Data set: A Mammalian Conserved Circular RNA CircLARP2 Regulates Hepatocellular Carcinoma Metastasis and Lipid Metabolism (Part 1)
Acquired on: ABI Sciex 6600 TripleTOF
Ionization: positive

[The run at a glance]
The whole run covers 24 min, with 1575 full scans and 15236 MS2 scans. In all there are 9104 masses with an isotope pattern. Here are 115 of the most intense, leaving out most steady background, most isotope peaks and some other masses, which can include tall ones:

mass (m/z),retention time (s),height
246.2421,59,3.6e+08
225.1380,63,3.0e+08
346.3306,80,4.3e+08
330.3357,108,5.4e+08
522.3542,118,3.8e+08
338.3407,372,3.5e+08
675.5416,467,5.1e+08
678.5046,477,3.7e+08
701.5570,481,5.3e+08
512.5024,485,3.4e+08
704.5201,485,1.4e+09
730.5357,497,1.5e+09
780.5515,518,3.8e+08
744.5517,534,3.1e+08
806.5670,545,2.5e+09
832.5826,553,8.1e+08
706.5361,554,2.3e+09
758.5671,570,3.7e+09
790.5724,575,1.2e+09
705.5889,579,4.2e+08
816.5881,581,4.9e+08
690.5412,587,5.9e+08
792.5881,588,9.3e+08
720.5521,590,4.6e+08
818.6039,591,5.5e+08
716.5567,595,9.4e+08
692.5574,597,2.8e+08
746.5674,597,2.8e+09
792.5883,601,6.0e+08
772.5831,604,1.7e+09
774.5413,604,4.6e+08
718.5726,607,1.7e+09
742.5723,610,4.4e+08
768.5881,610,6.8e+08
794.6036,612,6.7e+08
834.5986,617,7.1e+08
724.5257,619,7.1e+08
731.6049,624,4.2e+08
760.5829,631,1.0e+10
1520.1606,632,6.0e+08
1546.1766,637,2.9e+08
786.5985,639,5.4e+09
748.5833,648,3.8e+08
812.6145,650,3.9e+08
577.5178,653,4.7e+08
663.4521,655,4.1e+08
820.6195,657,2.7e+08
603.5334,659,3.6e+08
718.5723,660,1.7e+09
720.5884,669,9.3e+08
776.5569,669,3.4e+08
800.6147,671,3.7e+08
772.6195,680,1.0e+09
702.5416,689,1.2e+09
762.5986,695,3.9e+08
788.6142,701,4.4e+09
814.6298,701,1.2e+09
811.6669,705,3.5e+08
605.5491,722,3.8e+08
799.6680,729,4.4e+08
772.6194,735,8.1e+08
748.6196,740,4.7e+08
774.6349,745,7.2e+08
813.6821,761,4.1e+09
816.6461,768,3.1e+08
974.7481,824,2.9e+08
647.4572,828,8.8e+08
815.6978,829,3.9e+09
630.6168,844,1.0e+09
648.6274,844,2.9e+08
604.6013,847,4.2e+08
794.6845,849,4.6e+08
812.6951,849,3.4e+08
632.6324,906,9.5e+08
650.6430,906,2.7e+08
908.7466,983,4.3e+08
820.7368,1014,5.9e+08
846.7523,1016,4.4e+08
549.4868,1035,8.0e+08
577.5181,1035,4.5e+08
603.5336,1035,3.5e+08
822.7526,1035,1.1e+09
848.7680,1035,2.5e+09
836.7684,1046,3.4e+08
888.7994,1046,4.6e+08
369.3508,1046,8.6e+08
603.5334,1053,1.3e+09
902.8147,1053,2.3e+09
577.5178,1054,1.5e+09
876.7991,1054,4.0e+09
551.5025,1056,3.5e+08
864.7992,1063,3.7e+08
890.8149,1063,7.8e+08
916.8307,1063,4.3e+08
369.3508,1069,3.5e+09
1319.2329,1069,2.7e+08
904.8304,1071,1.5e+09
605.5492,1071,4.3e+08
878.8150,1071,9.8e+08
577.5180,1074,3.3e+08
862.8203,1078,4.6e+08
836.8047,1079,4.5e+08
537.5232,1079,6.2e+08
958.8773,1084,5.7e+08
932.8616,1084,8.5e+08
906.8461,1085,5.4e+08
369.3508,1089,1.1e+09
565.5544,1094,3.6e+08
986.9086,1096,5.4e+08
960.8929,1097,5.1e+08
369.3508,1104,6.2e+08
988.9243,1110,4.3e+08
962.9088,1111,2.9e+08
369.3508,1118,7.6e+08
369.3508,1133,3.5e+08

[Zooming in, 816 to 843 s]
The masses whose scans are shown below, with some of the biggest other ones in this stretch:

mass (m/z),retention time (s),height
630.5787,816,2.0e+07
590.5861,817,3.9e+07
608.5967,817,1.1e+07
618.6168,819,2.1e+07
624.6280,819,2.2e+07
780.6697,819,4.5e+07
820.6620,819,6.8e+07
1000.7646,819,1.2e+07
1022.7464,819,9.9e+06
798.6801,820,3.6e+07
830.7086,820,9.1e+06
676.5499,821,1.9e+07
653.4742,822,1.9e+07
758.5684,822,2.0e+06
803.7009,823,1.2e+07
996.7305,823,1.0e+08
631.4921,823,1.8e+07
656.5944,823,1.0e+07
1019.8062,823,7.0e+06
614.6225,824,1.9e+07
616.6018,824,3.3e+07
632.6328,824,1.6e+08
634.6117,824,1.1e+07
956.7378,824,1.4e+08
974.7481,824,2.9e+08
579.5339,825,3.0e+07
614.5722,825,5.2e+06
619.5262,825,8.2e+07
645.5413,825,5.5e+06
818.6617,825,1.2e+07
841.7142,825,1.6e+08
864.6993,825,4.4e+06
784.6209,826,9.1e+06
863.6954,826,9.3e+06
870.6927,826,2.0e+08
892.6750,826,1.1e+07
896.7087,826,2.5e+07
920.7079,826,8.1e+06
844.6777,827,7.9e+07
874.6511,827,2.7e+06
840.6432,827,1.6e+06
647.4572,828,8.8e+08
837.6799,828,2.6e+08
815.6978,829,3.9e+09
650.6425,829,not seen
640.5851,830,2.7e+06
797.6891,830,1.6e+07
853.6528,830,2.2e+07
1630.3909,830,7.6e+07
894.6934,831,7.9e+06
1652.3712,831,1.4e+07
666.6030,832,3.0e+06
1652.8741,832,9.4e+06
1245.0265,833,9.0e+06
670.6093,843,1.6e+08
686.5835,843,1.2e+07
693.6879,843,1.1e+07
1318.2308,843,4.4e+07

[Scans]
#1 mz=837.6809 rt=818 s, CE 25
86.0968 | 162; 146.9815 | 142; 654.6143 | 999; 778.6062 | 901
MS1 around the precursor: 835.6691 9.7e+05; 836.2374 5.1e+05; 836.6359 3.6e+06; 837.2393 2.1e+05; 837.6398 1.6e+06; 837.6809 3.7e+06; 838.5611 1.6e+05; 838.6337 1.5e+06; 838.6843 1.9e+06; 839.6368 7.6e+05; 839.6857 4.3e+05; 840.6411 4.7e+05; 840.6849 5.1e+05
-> Composition C47H95N2NaO6P+; not identified further.

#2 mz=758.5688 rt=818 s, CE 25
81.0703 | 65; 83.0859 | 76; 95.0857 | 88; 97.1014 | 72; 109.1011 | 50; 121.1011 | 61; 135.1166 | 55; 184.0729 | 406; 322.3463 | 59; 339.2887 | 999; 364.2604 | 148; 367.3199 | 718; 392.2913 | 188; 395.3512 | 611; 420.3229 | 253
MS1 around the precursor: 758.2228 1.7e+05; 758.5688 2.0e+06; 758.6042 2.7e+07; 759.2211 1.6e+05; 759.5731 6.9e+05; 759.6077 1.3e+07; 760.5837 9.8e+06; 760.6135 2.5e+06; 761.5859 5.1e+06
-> Tentative composition C42H81NO8P+.
Fragment ions:
81.0703: C6H9+
83.0859: C6H11+
95.0857: C7H11+
97.1014: C7H13+
109.1011: C8H13+
121.1011: C9H13+
135.1166: C10H15+
184.0729: C5H15NO4P+
322.3463: C22H44N+
339.2887: C21H39O3+
364.2604: C18H39NO4P+
367.3199: C23H43O3+
392.2913: C24H40O4+•
395.3512: C25H47O3+
420.3229: C22H47NO4P+

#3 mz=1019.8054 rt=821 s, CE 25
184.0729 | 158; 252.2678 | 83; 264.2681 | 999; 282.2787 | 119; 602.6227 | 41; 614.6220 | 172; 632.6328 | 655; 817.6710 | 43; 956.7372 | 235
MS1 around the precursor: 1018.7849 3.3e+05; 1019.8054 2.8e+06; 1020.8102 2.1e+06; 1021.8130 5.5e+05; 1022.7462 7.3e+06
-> Ion C56H111N2O13+, likely [M+NH4]+ of C56H107NO13; structure open.
Fragment ions:
264.2681: C18H34N+
282.2787: C18H36NO+
602.6227: C41H80NO+
614.6220: C42H80NO+
632.6328: C42H82NO2+
Possible structures for C56H107NO13 [M+NH4]+ (probability):
CCCCCCCCCCCCCC=CC(O)C(COC1OC(COC2OC(CO)C(O)C(O)C2O)C(O)C(O)C1O)NC(=O)CCCCCCCCCCCCCCCCCCCCCCCCC: 0.13
CCCCCCCCCCCCCC=CC(O)C(COC1OC(CO)C(O)C(OC2OC(CO)C(O)C(O)C2O)C1O)NC(=O)CCCCCCCCCCCCCCCCCCCCCCCCC: 0.11
CCCCCCCCCCCCCC=CC(O)C(COC1OC(CO)C(O)C(O)C1OC1OC(CO)C(O)C(O)C1O)NC(=O)CCCCCCCCCCCCCCCCCCCCCCCCC: 0.08
other: 0.68

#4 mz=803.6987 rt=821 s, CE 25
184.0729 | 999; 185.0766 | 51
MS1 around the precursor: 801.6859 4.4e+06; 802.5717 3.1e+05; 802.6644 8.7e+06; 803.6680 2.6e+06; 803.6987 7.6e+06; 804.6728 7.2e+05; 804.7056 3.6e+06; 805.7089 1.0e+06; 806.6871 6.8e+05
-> Ion C46H96N2O6P+, likely [M+H]+ of C46H95N2O6P; structure open.
Fragment ions:
184.0729: C5H15NO4P+

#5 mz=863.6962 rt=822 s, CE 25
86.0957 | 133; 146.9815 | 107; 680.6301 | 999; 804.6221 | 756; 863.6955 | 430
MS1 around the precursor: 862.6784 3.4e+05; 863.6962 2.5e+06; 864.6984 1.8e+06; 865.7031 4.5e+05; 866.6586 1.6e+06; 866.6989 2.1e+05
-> Ion C49H97N2NaO6P+, likely [M+Na]+ of C49H97N2O6P; structure open.
Fragment ions:
86.0957: C5H12N+
146.9815: C2H5NaO4P+
680.6301: C44H83NNaO2+
863.6955: C49H97N2NaO6P+ (precursor)

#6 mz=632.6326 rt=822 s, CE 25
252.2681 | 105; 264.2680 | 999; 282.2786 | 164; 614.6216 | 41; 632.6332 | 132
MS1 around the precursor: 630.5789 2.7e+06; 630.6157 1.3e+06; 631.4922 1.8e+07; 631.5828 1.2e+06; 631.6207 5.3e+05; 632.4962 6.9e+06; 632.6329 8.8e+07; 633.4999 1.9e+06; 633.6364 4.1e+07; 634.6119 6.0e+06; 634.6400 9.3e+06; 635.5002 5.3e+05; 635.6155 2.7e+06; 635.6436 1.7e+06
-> Composition C42H82NO2+; not identified further.
Fragment ions:
252.2681: C17H34N+
264.2680: C18H34N+
282.2786: C18H36NO+
632.6332: C42H82NO2+ (precursor)

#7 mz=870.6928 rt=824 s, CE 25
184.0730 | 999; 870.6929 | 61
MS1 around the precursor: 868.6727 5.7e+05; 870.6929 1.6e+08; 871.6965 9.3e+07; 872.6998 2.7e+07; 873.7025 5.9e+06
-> Ion C50H97NO8P+, likely [M+H]+ of C50H96NO8P; structure open.
Fragment ions:
184.0730: C5H15NO4P+
870.6929: C50H97NO8P+ (precursor)

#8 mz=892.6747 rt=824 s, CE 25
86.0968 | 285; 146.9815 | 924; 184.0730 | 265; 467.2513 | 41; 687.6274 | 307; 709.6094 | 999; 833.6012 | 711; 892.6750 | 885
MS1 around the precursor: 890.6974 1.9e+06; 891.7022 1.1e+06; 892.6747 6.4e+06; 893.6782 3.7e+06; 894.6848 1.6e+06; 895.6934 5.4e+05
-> Elutes with scan 7, and together they fit one molecule, C50H96NO8P, as [M+H]+ there and [M+Na]+ here. So this ion is probably C50H96NNaO8P+.
Fragment ions:
86.0968: C5H12N+
146.9815: C2H5NaO4P+
833.6012: C47H87NaO8P+ (C3H9N lost)
892.6750: C50H96NNaO8P+ (precursor)

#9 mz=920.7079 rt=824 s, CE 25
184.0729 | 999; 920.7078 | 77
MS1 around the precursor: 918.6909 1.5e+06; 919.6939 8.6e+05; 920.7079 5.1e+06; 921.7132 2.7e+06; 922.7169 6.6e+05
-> Ion C54H99NO8P+, likely [M+H]+ of C54H98NO8P; structure open.
Fragment ions:
184.0729: C5H15NO4P+
920.7078: C54H99NO8P+ (precursor)

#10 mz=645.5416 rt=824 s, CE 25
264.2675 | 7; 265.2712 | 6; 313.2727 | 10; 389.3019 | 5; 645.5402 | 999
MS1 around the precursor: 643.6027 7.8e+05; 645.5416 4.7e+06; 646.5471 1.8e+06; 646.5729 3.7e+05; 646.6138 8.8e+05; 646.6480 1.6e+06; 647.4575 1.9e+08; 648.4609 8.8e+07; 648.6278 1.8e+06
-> Composition C39H74NaO5+; not identified further. This scan alone may not settle the call.

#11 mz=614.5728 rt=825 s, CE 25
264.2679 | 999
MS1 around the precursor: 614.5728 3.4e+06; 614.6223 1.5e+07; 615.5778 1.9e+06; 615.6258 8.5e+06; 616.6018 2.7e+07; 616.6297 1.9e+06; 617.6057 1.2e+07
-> Composition C37H76NO5+; not identified further.
Fragment ions:
264.2679: C18H34N+

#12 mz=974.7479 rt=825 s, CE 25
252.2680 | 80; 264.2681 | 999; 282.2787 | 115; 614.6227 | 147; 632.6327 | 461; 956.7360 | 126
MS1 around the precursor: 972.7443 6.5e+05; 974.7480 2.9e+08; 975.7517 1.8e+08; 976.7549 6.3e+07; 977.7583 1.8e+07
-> [M+H]+ of Hex2Cer 18:1;O2/24:0, C54H103NO13; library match, given at the level the spectrum supports.
Fragment ions:
252.2680: C17H34N+
264.2681: C18H34N+
282.2787: C18H36NO+
614.6227: C42H80NO+
632.6327: C42H82NO2+

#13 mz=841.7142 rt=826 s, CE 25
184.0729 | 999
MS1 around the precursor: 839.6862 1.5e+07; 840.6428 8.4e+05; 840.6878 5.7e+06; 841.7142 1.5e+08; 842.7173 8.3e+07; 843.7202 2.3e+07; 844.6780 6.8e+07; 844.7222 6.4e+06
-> Elutes with scan 5, and together they fit one molecule, C49H97N2O6P, as [M+Na]+ there and [M+H]+ here. Lipid SM 44:2;O2 (C49H97N2O6P, [M+H]+); chains and positions are not fixed.
Fragment ions:
184.0729: C5H15NO4P+

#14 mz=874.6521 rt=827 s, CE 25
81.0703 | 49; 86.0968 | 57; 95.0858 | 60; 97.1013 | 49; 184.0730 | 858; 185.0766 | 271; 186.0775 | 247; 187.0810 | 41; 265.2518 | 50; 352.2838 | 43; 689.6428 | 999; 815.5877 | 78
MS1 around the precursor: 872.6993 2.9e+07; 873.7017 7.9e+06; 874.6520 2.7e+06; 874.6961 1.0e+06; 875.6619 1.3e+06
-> Ion C48H93NO10P+, likely [M+H]+ of C48H92NO10P; structure open.
Fragment ions:
81.0703: C6H9+
86.0968: C5H12N+
95.0858: C7H11+
97.1013: C7H13+
184.0730: C5H15NO4P+
689.6428: C45H85O4+

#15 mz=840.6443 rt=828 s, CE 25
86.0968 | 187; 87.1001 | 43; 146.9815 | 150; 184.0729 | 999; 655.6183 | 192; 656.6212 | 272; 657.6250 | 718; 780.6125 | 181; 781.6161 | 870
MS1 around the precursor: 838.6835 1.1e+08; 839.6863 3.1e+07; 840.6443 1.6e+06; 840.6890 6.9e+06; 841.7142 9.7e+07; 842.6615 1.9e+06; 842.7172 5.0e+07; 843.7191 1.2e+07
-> Composition C46H92NNaO8P+; not identified further. This ion alone may not settle the call.
Fragment ions:
86.0968: C5H12N+
146.9815: C2H5NaO4P+
656.6212: C40H82NO5+

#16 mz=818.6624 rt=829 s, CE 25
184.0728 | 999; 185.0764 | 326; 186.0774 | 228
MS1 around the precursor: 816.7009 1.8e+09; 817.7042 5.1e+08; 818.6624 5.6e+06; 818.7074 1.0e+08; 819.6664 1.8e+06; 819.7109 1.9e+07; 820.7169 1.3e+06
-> Ion C46H93NO8P+, likely [M+H]+ of C46H92NO8P; structure open.
Fragment ions:
184.0728: C5H15NO4P+

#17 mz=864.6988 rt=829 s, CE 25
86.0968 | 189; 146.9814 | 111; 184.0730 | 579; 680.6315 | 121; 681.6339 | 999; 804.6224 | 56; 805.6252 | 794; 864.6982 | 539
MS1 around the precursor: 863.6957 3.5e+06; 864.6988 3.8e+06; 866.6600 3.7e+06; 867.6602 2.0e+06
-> Lipid SM 44:2;O2 (C49H97N2O6P, [M+Na]+); chains and positions are not fixed. What was isolated is the M+1 isotope of that ion.

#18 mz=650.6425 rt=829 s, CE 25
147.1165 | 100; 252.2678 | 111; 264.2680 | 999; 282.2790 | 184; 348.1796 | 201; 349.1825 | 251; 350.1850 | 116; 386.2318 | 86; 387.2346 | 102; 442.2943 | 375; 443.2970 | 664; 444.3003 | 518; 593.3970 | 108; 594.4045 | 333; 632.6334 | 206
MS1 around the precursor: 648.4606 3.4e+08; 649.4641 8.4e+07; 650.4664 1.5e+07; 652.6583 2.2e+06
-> Level 3: Cer 18:1;O2/24:0 | C42H83NO3 | [M+H]+.
Fragment ions:
147.1165: C11H15+
264.2680: C18H34N+
282.2790: C18H36NO+
632.6334: C42H82NO2+ (H2O lost)

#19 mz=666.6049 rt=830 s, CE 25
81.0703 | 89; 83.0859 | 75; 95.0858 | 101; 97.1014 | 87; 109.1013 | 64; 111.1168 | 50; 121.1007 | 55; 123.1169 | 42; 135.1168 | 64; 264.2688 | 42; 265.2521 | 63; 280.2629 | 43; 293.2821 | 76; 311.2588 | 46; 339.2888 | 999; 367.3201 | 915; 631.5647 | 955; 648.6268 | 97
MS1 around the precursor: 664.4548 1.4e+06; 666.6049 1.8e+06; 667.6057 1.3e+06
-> Ion C41H80NO5+, likely [M+NH4]+ of C41H76O5; structure open.
Fragment ions:
81.0703: C6H9+
83.0859: C6H11+
95.0858: C7H11+
97.1014: C7H13+
109.1013: C8H13+
111.1168: C8H15+
121.1007: C9H13+
123.1169: C9H15+
135.1168: C10H15+
264.2688: C18H34N+
265.2521: C18H33O+
280.2629: C18H34NO+
311.2588: C19H35O3+
339.2888: C21H39O3+
367.3201: C23H43O3+
631.5647: C41H75O4+ (H2O + NH3 lost)

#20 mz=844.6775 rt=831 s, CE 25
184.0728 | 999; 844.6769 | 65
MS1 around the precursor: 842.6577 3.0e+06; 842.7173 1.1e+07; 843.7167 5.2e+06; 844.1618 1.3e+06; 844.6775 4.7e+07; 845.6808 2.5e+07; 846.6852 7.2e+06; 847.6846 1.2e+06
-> Ion C48H95NO8P+, likely [M+H]+ of C48H94NO8P; structure open.
Fragment ions:
184.0728: C5H15NO4P+
844.6769: C48H95NO8P+ (precursor)

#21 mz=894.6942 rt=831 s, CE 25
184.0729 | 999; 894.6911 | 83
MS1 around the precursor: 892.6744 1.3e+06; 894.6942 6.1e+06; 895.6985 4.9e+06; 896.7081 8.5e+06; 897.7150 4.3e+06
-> Lipid: PC 44:4 (C52H96NO8P, [M+H]+).
Fragment ions:
184.0729: C5H15NO4P+
894.6911: C52H97NO8P+ (precursor)

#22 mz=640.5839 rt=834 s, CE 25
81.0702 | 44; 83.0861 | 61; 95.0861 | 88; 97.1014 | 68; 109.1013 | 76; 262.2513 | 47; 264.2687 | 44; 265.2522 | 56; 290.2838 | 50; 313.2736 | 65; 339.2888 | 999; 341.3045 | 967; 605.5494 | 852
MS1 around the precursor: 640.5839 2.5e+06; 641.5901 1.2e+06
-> [M+NH4]+ of DG 18:0_18:1, C39H74O5 (rule-based lipid annotation).
Fragment ions:
81.0702: C6H9+
83.0861: C6H11+
95.0861: C7H11+
97.1014: C7H13+
109.1013: C8H13+
264.2687: C18H34N+
265.2522: C18H33O+
290.2838: C20H36N+
313.2736: C19H37O3+
339.2888: C21H39O3+
341.3045: C21H41O3+
605.5494: C39H73O4+ (H2O + NH3 lost)

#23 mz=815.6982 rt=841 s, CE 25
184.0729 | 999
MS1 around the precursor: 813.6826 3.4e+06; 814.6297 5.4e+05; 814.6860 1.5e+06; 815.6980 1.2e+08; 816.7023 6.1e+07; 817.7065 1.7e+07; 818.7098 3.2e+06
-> This mass peaks at the same time as that of scan 1, and the two masses fit one molecule, C47H95N2O6P, as [M+Na]+ there and [M+H]+ here. Lipid SM 42:1;O2 (C47H95N2O6P, [M+H]+); chains and positions are not fixed.
Fragment ions:
184.0729: C5H15NO4P+

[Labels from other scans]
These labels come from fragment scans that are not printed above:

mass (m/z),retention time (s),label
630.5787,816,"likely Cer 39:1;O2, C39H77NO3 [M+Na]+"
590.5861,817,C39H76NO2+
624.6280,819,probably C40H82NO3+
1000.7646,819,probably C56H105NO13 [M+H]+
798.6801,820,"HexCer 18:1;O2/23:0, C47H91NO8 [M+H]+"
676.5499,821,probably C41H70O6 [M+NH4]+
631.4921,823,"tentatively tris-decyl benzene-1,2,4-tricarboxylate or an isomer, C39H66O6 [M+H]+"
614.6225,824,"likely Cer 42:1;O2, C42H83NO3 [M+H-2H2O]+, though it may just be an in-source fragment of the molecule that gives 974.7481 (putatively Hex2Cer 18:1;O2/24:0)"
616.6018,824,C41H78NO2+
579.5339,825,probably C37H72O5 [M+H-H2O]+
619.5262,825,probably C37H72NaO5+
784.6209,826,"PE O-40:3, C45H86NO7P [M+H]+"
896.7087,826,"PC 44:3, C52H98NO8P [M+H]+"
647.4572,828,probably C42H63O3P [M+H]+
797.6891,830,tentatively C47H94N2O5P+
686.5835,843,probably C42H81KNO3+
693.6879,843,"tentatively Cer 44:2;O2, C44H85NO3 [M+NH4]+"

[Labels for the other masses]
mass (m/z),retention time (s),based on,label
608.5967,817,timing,probably [M+H]+ of the molecule that gives 630.5787 (likely Cer 39:1;O2)
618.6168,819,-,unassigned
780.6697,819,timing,probably [M+H-H2O]+ of the molecule that gives 798.6801 (HexCer 18:1;O2/23:0)
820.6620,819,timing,probably [M+Na]+ of the molecule that gives 798.6801 (HexCer 18:1;O2/23:0)
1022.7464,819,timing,probably [M+Na]+ of the molecule that gives 1000.7646 (C56H105NO13)
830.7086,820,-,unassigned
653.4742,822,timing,"probably [M+Na]+ of the molecule that gives 631.4921 (tentatively tris-decyl benzene-1,2,4-tricarboxylate or an isomer)"
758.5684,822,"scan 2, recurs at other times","tentatively C42H81NO8P+ (perhaps background, or a peak's tail)"
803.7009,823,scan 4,probably C46H95N2O6P [M+H]+
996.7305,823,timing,probably [M+Na]+ of the molecule that gives 974.7481 (putatively Hex2Cer 18:1;O2/24:0)
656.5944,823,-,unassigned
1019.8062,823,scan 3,probably C56H107NO13 [M+NH4]+
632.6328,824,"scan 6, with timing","C42H82NO2+, probably an in-source fragment of the molecule that gives 974.7481 (putatively Hex2Cer 18:1;O2/24:0)"
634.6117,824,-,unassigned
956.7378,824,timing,probably [M+H-H2O]+ of the molecule that gives 974.7481 (putatively Hex2Cer 18:1;O2/24:0)
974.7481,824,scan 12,"putatively Hex2Cer 18:1;O2/24:0, C54H103NO13 [M+H]+"
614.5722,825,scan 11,C37H76NO5+
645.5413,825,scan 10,probably C39H74NaO5+
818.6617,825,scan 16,probably C46H92NO8P [M+H]+
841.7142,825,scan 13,"SM 44:2;O2, C49H97N2O6P [M+H]+"
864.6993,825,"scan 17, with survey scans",probably an isotope peak of 863.6954
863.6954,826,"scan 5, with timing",probably [M+Na]+ of the molecule that gives 841.7142 (SM 44:2;O2)
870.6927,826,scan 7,probably C50H96NO8P [M+H]+
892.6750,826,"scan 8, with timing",probably [M+Na]+ of the molecule that gives 870.6927 (C50H96NO8P)
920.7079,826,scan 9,probably C54H98NO8P [M+H]+
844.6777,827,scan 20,probably C48H94NO8P [M+H]+
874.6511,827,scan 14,probably C48H92NO10P [M+H]+
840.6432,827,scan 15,probably C46H92NNaO8P+
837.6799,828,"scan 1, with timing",probably [M+Na]+ of the molecule that gives 815.6978 (SM 42:1;O2)
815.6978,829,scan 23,"SM 42:1;O2, C47H95N2O6P [M+H]+"
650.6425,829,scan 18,"Cer 18:1;O2/24:0, C42H83NO3 [M+H]+ (not in the survey scan, so doubtful)"
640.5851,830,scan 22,"DG 18:0_18:1, C39H74O5 [M+NH4]+"
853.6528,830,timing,probably [M+K]+ of the molecule that gives 815.6978 (SM 42:1;O2)
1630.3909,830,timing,probably [2M+H]+ of the molecule that gives 815.6978 (SM 42:1;O2)
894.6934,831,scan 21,"PC 44:4, C52H96NO8P [M+H]+"
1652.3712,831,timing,probably [2M+Na]+ of the molecule that gives 815.6978 (SM 42:1;O2)
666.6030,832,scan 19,probably C41H76O5 [M+NH4]+
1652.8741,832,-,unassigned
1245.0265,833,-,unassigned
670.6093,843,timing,probably [M+Na]+ of the molecule that gives 686.5835 (C42H81NO3)
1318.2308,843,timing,probably [2M+Na]+ of the molecule that gives 686.5835 (C42H81NO3)

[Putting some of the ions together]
- At 816 s, 2 masses probably come from one molecule, likely Cer 39:1;O2 (C39H77NO3): 630.5787 [M+Na]+ and 608.5967 [M+H]+.
- At 819 s, 2 masses probably come from one molecule, C56H105NO13: 1000.7646 [M+H]+ and 1022.7464 [M+Na]+.
- At 820 s, 3 masses probably come from one molecule, HexCer 18:1;O2/23:0 (C47H91NO8): 798.6801 [M+H]+, 820.6620 [M+Na]+ and 780.6697 [M+H-H2O]+.
- At 823 s, 2 masses probably come from one molecule, tentatively tris-decyl benzene-1,2,4-tricarboxylate or an isomer (C39H66O6): 631.4921 [M+H]+ and 653.4742 [M+Na]+.
- At 824 s, 4 masses probably come from one molecule, putatively Hex2Cer 18:1;O2/24:0 (C54H103NO13): 974.7481 [M+H]+, 996.7305 [M+Na]+, 956.7378 [M+H-H2O]+ and 632.6328 fragment.
- At 825 s, 2 masses probably come from one molecule, SM 44:2;O2 (C49H97N2O6P): 841.7142 [M+H]+ and 863.6954 [M+Na]+.
- At 826 s, 2 masses probably come from one molecule, C50H96NO8P: 870.6927 [M+H]+ and 892.6750 [M+Na]+.
- At 829 s, 5 masses probably come from one molecule, SM 42:1;O2 (C47H95N2O6P): 815.6978 [M+H]+, 837.6799 [M+Na]+, 853.6528 [M+K]+, 1630.3909 [2M+H]+ and 1652.3712 [2M+Na]+.
- At 843 s, 3 masses probably come from one molecule, C42H81NO3: 686.5835 [M+K]+, 670.6093 [M+Na]+ and 1318.2308 [2M+Na]+.